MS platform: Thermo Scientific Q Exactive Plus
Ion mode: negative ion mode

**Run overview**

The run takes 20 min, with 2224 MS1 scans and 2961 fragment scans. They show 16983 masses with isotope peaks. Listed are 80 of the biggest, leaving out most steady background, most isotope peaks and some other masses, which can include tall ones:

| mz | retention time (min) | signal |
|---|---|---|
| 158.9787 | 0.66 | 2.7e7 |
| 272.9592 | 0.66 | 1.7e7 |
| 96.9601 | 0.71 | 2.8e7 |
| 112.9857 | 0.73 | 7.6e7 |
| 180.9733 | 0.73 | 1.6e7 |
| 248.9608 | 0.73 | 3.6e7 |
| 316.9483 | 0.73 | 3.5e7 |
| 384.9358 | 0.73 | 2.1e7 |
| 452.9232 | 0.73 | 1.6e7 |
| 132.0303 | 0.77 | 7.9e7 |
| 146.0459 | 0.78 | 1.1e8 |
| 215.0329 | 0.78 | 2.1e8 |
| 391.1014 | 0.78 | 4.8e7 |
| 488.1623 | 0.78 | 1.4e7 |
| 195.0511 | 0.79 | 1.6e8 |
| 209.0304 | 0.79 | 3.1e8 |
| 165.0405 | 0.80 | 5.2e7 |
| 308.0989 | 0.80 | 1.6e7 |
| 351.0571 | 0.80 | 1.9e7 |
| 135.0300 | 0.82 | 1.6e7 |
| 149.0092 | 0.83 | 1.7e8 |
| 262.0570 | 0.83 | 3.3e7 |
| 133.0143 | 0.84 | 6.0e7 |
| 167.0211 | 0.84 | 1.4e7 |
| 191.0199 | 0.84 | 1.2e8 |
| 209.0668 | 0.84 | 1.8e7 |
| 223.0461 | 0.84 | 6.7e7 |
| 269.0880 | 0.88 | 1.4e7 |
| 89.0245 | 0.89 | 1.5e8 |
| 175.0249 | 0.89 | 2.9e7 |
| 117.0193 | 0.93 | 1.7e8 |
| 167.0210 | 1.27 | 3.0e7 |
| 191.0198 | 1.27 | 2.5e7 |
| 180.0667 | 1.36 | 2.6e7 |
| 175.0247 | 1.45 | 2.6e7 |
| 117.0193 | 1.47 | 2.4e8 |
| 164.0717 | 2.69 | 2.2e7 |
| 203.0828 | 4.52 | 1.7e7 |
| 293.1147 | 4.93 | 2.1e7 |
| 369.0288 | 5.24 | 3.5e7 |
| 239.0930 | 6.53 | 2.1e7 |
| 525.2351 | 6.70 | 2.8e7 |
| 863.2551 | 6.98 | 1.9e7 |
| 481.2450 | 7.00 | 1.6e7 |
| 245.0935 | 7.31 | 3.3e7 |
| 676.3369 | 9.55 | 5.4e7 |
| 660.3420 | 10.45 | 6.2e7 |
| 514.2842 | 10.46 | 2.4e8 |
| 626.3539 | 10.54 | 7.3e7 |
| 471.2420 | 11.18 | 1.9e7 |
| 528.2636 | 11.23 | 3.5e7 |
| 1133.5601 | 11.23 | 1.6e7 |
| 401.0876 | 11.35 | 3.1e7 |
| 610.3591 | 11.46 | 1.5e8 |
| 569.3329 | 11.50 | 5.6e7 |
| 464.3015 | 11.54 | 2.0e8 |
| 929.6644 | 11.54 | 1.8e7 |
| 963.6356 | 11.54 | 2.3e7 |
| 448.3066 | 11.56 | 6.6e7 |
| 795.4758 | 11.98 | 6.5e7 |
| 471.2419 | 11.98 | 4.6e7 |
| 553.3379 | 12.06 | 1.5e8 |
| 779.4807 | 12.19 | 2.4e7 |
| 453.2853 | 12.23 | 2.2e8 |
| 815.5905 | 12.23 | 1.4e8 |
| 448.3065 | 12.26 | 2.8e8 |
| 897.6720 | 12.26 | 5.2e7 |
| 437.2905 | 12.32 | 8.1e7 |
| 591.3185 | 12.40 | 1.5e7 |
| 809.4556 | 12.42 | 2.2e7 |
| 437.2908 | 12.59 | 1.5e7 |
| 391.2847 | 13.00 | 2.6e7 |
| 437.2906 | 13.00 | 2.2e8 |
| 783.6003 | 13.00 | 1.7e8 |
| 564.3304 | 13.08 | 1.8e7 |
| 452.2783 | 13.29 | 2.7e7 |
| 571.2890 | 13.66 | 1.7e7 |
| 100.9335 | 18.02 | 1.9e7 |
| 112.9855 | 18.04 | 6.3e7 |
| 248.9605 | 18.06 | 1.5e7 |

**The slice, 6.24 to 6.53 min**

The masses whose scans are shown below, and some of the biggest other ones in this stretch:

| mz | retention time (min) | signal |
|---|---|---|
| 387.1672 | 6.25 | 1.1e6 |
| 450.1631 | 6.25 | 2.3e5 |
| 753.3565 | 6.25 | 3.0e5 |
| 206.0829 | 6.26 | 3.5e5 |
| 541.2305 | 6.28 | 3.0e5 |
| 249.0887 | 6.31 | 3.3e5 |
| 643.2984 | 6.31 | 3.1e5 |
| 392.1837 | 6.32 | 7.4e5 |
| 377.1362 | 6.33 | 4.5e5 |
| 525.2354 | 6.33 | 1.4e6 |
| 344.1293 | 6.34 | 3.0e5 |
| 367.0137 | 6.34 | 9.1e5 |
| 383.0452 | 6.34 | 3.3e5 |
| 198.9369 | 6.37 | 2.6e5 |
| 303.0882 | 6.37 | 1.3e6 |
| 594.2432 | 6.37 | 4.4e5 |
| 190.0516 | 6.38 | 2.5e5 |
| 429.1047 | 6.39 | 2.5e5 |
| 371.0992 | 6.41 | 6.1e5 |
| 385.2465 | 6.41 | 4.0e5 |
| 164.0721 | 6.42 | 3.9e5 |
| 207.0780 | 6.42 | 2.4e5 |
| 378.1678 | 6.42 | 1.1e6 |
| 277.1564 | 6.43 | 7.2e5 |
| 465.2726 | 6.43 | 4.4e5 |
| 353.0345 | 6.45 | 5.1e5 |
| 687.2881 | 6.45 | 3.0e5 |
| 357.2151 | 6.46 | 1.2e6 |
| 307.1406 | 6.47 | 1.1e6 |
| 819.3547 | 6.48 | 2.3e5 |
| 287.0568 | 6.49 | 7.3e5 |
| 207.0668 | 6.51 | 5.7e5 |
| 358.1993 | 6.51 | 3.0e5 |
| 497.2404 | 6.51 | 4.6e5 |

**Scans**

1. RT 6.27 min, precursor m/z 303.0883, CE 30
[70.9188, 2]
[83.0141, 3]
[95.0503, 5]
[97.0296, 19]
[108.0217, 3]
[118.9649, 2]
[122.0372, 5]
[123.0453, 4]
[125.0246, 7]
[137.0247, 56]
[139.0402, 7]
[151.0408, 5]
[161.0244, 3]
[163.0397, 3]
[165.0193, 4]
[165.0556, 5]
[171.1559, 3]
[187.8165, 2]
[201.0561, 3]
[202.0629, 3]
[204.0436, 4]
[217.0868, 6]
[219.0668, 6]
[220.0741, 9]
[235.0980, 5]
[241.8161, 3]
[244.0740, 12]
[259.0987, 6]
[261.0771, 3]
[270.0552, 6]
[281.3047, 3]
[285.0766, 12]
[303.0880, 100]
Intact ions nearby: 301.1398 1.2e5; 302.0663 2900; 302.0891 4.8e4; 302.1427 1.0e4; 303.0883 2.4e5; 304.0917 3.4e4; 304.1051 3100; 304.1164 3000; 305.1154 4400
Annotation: [M-H]- of C16H16O6; a weak lead is Symplocosidin, COc1cc(C2Oc3cc(O)cc(O)c3CC2O)ccc1O or something close to it. (p = 0.51).
Structure candidates for C16H16O6 [M-H]-, most likely first:
Symplocosidin, COc1cc(C2Oc3cc(O)cc(O)c3CC2O)ccc1O 0.17
4'-O-Methylcatechin, COc1ccc(C2Oc3cc(O)cc(O)c3CC2O)cc1O 0.17
not listed 0.66
Assigned peaks:
83.0141 C4H3O2-
95.0503 C6H7O-
97.0296 C5H5O2-
123.0453 C7H7O2-
125.0246 C6H5O3-
137.0247 C7H5O3-
139.0402 C7H7O3-
151.0408 C8H7O3-
161.0244 C9H5O3-
163.0397 C9H7O3-
165.0193 C8H5O4-
165.0556 C9H9O3-
201.0561 C12H9O3-
217.0868 C13H13O3- (loss of C3H2O3)
219.0668 C12H11O4- (loss of C4H4O2)
220.0741 C12H12O4-•
244.0740 C14H12O4-•
261.0771 C14H13O5- (loss of C2H2O)
285.0766 C16H13O5- (loss of H2O)
303.0880 C16H15O6- precursor

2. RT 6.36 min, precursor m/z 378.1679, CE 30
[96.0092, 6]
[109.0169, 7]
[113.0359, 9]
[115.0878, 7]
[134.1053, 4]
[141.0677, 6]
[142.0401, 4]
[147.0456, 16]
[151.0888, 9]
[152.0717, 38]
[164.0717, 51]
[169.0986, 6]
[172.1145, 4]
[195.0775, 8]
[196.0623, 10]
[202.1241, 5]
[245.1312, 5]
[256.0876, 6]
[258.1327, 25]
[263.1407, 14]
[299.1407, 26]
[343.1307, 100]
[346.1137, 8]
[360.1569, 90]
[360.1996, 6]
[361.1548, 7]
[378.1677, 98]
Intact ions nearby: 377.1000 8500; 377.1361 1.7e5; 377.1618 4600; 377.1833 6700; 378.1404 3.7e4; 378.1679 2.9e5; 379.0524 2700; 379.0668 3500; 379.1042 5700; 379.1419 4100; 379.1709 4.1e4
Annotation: [M-H]- of C18H25N3O6; a weak lead is Asp-Val-Phe, CC(C)C(NC(=O)C(N)CC(=O)O)C(=O)NC(Cc1ccccc1)C(=O)O or something close to it. (p = 0.64). Likely class: Polypeptides.
Assigned peaks:
96.0092 C4H2NO2-
113.0359 C4H5N2O2-
115.0878 C5H11N2O-
141.0677 C6H9N2O2-
147.0456 C9H7O2-
152.0717 C8H10NO2-
164.0717 C9H10NO2-
169.0986 C8H13N2O2-
195.0775 C9H11N2O3-
196.0623 C9H10NO4-
202.1241 C13H16NO-
263.1407 C14H19N2O3-
299.1407 C17H19N2O3- (loss of CH5NO3)
343.1307 C18H19N2O5- (loss of H2O + NH3)
360.1569 C18H22N3O5- (loss of H2O)
378.1677 C18H24N3O6- precursor

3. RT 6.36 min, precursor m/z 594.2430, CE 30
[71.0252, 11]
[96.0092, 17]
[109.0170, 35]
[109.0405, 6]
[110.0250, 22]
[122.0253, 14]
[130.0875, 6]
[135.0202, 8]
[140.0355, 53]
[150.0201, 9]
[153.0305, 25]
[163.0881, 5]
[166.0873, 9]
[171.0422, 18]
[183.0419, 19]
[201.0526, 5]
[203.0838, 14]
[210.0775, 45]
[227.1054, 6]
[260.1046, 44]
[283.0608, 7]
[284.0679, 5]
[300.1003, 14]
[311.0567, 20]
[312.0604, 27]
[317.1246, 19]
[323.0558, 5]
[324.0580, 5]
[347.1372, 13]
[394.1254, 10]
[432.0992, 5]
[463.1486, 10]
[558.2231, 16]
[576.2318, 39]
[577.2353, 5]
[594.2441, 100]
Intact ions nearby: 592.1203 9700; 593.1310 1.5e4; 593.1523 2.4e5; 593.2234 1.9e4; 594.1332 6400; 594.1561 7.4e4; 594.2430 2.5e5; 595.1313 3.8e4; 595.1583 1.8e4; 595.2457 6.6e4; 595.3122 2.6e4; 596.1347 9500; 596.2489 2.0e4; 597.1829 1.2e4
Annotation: Precursor loses H2O to 576.2318. By mass alone: 153.0305 C6H5N2O3-, 140.0355 C6H6NO3-, 130.0875 C6H12NO2-, 110.0250 C5H4NO2-, 109.0405 C5H5N2O-, 96.0092 C4H2NO2-, 71.0252 C2H3N2O-.

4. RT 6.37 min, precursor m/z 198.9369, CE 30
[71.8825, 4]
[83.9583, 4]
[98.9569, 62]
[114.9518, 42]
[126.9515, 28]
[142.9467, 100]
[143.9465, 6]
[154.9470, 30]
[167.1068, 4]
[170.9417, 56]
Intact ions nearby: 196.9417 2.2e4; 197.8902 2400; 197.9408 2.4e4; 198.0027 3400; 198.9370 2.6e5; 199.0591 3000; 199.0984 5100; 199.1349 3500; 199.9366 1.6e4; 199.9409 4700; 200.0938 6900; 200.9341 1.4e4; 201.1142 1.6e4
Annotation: Likely inorganic or metal-containing ion. (p = 0.80)

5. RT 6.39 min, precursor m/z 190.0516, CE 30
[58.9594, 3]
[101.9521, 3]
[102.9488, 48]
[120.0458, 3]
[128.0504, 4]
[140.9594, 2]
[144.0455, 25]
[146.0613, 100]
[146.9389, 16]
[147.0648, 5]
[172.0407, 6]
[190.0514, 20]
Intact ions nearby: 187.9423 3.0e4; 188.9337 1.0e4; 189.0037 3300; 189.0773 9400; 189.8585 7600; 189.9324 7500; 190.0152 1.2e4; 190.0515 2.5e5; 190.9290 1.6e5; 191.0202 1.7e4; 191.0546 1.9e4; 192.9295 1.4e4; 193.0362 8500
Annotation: Ion formula C10H8NO3-; adduct and structure open. (p = 1.00). Likely class: Indoles and derivatives.
Assigned peaks:
128.0504 C9H6N- (loss of CH2O3)
144.0455 C9H6NO- (loss of CH2O2)
146.0613 C9H8NO- (loss of CO2)
172.0407 C10H6NO2- (loss of H2O)
190.0514 C10H8NO3- precursor

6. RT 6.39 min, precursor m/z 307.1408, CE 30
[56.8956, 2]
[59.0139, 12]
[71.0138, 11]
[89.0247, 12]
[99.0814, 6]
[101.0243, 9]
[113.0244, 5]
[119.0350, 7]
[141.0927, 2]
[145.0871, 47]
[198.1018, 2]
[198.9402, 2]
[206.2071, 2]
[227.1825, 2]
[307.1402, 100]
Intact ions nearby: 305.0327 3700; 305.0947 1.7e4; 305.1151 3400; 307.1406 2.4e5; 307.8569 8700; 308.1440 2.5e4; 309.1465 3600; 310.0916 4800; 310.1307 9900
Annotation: C13H23O8-; most likely C13H24O8 as [M-H]-. No structure assigned. (p = 0.97). Likely class: Fatty Acyls.
Assigned peaks:
59.0139 C2H3O2-
71.0138 C3H3O2-
89.0247 C3H5O3-
99.0814 C6H11O-
101.0243 C4H5O3-
113.0244 C5H5O3-
119.0350 C4H7O4-
141.0927 C8H13O2-
145.0871 C7H13O3-
307.1402 C13H23O8- precursor

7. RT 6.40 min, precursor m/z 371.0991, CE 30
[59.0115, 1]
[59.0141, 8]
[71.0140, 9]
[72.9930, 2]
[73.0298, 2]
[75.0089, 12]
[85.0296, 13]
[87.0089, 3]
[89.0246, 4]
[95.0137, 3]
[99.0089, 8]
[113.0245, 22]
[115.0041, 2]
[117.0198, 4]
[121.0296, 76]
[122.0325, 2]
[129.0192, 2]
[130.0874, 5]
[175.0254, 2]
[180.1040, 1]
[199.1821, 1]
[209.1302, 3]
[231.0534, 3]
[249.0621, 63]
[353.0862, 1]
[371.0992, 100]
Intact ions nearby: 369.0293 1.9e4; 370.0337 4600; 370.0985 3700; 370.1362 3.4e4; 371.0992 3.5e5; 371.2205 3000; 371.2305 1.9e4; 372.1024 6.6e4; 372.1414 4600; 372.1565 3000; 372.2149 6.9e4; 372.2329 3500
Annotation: Level 2: 6-(3-benzoyloxy-2-hydroxypropoxy)-3,4,5-trihydroxyoxane-2-carboxylic acid | C16H20O10 | [M-H]- | O=C(OCC(O)COC1OC(C(=O)O)C(O)C(O)C1O)c1ccccc1 A positional isomer or stereoisomer could give the same spectrum. (Organic oxygen compounds > Organooxygen compounds).
Assigned peaks:
59.0141 C2H3O2-
71.0140 C3H3O2-
72.9930 C2HO3-
73.0298 C3H5O2-
75.0089 C2H3O3-
85.0296 C4H5O2-
87.0089 C3H3O3-
89.0246 C3H5O3-
95.0137 C5H3O2-
99.0089 C4H3O3-
113.0245 C5H5O3-
115.0041 C4H3O4-
117.0198 C4H5O4-
121.0296 C7H5O2-
129.0192 C5H5O4-
175.0254 C6H7O6-
249.0621 C9H13O8-
371.0992 C16H19O10- precursor

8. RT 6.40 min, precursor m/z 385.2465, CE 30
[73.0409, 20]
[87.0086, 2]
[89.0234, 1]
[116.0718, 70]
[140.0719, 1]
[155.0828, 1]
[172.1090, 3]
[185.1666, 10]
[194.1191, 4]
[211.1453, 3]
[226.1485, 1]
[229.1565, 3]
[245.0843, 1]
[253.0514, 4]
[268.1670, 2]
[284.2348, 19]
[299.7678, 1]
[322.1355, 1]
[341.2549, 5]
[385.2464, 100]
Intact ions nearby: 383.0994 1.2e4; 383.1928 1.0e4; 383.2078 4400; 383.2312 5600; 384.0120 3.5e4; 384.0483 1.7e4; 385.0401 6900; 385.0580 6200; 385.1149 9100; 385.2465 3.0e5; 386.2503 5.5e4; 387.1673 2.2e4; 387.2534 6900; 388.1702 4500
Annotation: C18H33N4O5-; most likely C18H34N4O5 as [M-H]-. No structure assigned. (p = 0.75).
Structure candidates for C18H34N4O5 [M-H]-, most likely first:
CCC(C)C(NC(=O)C(NC(=O)CN)C(C)C)C(=O)NC(C(=O)O)C(C)C (in silico) 0.08
CC(C)CC(NC(=O)C(NC(=O)CN)C(C)C)C(=O)NC(C(=O)O)C(C)C (in silico) 0.03
not listed 0.89
Assigned peaks:
73.0409 C2H5N2O-
116.0718 C5H10NO2-
185.1666 C10H21N2O-
194.1191 C11H16NO2-
229.1565 C11H21N2O3-
284.2348 C15H30N3O2-
341.2549 C17H33N4O3- (loss of CO2)
385.2464 C18H33N4O5- precursor

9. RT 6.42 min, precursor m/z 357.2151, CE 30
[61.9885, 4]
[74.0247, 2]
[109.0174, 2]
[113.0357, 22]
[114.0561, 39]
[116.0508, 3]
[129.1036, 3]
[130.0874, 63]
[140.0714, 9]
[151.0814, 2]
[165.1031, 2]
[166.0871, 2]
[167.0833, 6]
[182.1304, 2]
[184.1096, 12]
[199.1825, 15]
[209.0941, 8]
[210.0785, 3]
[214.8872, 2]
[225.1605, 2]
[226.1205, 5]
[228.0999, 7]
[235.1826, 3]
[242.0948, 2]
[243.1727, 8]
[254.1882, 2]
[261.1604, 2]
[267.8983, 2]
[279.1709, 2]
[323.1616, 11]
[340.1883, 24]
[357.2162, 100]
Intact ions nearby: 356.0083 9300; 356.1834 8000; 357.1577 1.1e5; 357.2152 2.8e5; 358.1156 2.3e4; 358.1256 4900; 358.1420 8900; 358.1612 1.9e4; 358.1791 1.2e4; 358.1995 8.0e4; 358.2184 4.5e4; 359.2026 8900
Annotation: C16H29N4O5-; most likely C16H30N4O5 as [M-H]-. No structure assigned. (p = 0.96). Likely class: Polypeptides.
Structure candidates for C16H30N4O5 [M-H]-, most likely first:
Asn-Ile-Ile, CCC(C)C(NC(=O)C(NC(=O)C(N)CC(N)=O)C(C)CC)C(=O)O 0.06
Asn-Leu-Leu, CC(C)CC(NC(=O)C(CC(C)C)NC(=O)C(N)CC(N)=O)C(=O)O 0.06
Asn-Ile-Leu, CCC(C)C(NC(=O)C(N)CC(N)=O)C(=O)NC(CC(C)C)C(=O)O 0.05
not listed 0.83
Assigned peaks:
113.0357 C4H5N2O2-
114.0561 C5H8NO2-
116.0508 C8H6N-
129.1036 C6H13N2O-
130.0874 C6H12NO2-
140.0714 C7H10NO2-
167.0833 C8H11N2O2-
184.1096 C8H14N3O2-
209.0941 C10H13N2O3-
226.1205 C10H16N3O3-
340.1883 C16H26N3O5- (loss of NH3)
357.2162 C16H29N4O5- precursor

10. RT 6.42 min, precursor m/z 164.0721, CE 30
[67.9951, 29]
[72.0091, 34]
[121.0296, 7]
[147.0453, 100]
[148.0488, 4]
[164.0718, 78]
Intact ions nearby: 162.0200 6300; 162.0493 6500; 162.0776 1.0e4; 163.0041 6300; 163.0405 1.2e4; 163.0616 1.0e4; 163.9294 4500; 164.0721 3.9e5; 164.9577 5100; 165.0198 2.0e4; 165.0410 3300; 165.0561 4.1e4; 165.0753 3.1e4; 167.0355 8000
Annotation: Ion formula C9H10NO2-; adduct and structure open. May be an in-source fragment. (p = 1.00).
Assigned peaks:
72.0091 C2H2NO2- (loss of C7H8)
121.0296 C7H5O2- (loss of C2H5N)
147.0453 C9H7O2- (loss of NH3)
164.0718 C9H10NO2- precursor

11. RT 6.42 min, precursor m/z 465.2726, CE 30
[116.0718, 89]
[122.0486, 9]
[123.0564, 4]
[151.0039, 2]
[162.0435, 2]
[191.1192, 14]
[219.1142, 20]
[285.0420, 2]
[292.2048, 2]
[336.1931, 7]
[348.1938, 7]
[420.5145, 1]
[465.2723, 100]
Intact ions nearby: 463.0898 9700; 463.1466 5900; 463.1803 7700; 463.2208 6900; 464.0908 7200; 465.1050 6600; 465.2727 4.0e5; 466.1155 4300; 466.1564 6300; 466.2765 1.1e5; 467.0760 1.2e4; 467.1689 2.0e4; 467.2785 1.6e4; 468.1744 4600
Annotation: Ion formula probably C23H37N4O6-. (p = 0.73).
Assigned peaks:
116.0718 C5H10NO2-
123.0564 C6H7N2O-
191.1192 C11H15N2O-
219.1142 C12H15N2O2-
336.1931 C17H26N3O4-
348.1938 C18H26N3O4-
465.2723 C23H37N4O6- precursor

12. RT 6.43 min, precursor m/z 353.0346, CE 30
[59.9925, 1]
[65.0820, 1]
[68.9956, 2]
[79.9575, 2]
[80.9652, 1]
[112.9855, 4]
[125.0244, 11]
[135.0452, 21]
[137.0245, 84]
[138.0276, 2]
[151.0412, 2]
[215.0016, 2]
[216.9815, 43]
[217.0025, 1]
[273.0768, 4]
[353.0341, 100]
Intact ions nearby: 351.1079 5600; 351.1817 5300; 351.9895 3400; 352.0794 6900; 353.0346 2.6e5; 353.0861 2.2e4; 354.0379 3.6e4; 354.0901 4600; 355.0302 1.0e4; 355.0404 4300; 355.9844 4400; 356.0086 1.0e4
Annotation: Ion formula C15H13O8S-; adduct and structure open. (p = 0.99).
Assigned peaks:
125.0244 C6H5O3-
135.0452 C8H7O2-
137.0245 C7H5O3-
216.9815 C7H5O6S-
273.0768 C15H13O5- (loss of SO3)
353.0341 C15H13O8S- precursor

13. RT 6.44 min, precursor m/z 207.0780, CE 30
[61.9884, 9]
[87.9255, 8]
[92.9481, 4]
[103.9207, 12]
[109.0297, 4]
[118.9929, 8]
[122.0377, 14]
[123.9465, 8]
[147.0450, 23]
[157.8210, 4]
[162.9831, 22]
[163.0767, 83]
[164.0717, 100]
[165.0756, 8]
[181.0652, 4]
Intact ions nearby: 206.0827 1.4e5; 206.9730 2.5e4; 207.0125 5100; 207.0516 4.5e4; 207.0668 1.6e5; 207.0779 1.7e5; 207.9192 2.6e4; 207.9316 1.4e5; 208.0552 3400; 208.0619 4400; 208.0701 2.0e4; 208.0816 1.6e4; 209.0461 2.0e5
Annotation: Tentatively N-carbamoylphenylalanine, NC(=O)NC(Cc1ccccc1)C(=O)O (C10H12N2O3, [M-H]-). (p = 0.65) Likely class: Carboxylic acids and derivatives. The spectrum may be mixed.
Structure candidates for C10H12N2O3 [M-H]-, most likely first:
N-carbamoylphenylalanine, NC(=O)NC(Cc1ccccc1)C(=O)O 0.65
not listed 0.35
Assigned peaks:
109.0297 C6H5O2- (loss of C4H6N2O)
122.0377 C7H6O2-•
147.0450 C9H7O2- (loss of CH4N2O)
164.0717 C9H10NO2- (loss of HNCO)

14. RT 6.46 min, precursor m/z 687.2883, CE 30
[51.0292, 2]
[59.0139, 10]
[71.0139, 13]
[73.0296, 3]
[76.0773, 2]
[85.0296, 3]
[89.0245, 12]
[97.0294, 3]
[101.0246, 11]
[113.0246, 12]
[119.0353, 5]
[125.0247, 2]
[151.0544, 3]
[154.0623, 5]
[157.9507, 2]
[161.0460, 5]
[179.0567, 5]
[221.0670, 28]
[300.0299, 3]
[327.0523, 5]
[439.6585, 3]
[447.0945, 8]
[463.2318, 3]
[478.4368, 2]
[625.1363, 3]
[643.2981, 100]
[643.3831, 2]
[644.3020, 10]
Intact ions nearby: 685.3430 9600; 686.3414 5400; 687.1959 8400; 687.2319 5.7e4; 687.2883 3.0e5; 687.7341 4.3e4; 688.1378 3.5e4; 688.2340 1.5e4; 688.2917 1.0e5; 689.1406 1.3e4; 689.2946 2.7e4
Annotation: C32H47O16-; most likely C32H48O16 as [M-H]-. No structure assigned. (p = 0.97).
Structure candidates for C32H48O16 [M-H]-, most likely first:
C=C1C2CCC3C4(C)CC(OC5OC(CO)C(O)C(O)C5OC5OC(CO)C(O)C(O)C5O)CC(C(=O)O)(C(=O)O)C4CCC3(C2)C1O (in silico) 0.11
not listed 0.89
Assigned peaks:
59.0139 C2H3O2-
71.0139 C3H3O2-
89.0245 C3H5O3-
101.0246 C4H5O3-
113.0246 C5H5O3-
119.0353 C4H7O4-
161.0460 C6H9O5-
179.0567 C6H11O6-
221.0670 C8H13O7-
643.2981 C31H47O14- (loss of CO2)

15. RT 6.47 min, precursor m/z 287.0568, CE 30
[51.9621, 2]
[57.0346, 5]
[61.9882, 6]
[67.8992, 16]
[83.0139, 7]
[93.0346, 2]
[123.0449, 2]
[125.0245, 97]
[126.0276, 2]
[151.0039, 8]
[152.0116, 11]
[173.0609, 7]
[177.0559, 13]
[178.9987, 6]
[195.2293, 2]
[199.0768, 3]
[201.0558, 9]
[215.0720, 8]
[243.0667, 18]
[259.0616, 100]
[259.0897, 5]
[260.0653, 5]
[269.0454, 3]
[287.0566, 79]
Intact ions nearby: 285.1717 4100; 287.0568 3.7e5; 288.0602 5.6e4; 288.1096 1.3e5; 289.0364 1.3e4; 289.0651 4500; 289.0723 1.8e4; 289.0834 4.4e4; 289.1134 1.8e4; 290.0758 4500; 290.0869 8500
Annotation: Dihydrokaempferol, C15H12O6, [M-H]-, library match (level 2). SMILES O=C1c2c(O)cc(O)cc2OC(c2ccc(O)cc2)C1O Could also be Maesopsin (O=C1c2c(O)cc(O)cc2OC1(O)Cc1ccc(O)cc1). Class: Phenylpropanoids and polyketides / Flavonoids.
Assigned peaks:
57.0346 C3H5O-
83.0139 C4H3O2-
125.0245 C6H5O3-
152.0116 C7H4O4-•
173.0609 C11H9O2-
199.0768 C13H11O2- (loss of C2O4)
201.0558 C12H9O3- (loss of C3H2O3)
215.0720 C13H11O3- (loss of C2O3)
243.0667 C14H11O4- (loss of CO2)
259.0616 C14H11O5- (loss of CO)
269.0454 C15H9O5- (loss of H2O)
287.0566 C15H11O6- precursor

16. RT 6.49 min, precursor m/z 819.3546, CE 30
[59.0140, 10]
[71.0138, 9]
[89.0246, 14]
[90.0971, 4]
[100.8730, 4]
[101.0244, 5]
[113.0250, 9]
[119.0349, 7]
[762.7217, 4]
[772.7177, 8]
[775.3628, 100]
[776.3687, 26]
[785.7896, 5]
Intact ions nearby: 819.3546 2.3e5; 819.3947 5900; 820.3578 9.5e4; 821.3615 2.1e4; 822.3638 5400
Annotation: Precursor loses CO2 to 775.3628. By mass alone: 119.0349 C4H7O4-, 113.0250 C5H5O3-, 89.0246 C3H5O3-, 71.0138 C3H3O2-, 59.0140 C2H3O2-.

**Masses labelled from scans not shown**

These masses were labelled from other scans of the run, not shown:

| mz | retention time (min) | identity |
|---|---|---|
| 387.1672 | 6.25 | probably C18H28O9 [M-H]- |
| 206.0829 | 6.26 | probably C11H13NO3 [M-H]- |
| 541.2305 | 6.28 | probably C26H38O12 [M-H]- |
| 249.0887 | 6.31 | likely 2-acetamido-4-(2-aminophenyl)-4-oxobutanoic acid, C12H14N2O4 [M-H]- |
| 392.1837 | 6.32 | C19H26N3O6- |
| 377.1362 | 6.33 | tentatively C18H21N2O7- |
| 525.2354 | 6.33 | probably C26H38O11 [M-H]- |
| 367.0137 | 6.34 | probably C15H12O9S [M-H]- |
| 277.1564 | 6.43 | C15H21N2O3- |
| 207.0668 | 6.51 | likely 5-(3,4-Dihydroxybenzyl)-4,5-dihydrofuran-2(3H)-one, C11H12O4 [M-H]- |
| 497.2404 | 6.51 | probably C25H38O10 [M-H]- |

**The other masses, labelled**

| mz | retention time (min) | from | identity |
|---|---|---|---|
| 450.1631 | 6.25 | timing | probably [M+NO3]- of the molecule that gives 387.1672 (C18H28O9) |
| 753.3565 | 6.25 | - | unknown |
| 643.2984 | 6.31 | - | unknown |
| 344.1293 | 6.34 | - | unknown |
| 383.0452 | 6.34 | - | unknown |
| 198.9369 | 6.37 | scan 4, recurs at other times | probably an inorganic or metal-containing ion (perhaps background, or a peak's tail) |
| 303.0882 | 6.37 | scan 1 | tentatively Symplocosidin or an isomer, C16H16O6 [M-H]- |
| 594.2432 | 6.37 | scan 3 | unknown |
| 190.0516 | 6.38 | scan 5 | C10H8NO3- |
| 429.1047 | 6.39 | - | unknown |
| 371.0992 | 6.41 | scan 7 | putatively 6-(3-benzoyloxy-2-hydroxypropoxy)-3,4,5-trihydroxyoxane-2-carboxylic acid or an isomer, C16H20O10 [M-H]- |
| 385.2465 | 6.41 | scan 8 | probably C18H34N4O5 [M-H]- |
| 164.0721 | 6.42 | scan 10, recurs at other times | C9H10NO2- (perhaps background, or a peak's tail) |
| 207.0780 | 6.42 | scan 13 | tentatively N-carbamoylphenylalanine, C10H12N2O3 [M-H]- (the spectrum may be mixed) |
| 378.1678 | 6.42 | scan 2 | tentatively Asp-Val-Phe or an isomer, C18H25N3O6 [M-H]- |
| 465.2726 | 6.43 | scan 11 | tentatively C23H37N4O6- |
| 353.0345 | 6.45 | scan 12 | C15H13O8S- |
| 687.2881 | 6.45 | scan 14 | probably C32H48O16 [M-H]- |
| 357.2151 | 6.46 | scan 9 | probably C16H30N4O5 [M-H]- |
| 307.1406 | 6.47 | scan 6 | probably C13H24O8 [M-H]- |
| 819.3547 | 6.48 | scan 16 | unknown |
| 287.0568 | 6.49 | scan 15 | putatively Dihydrokaempferol or an isomer, C15H12O6 [M-H]- |
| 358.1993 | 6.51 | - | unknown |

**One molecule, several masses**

- At 6.25 min, 2 masses probably come from one molecule, C18H28O9: 387.1672 [M-H]- and 450.1631 [M+NO3]-.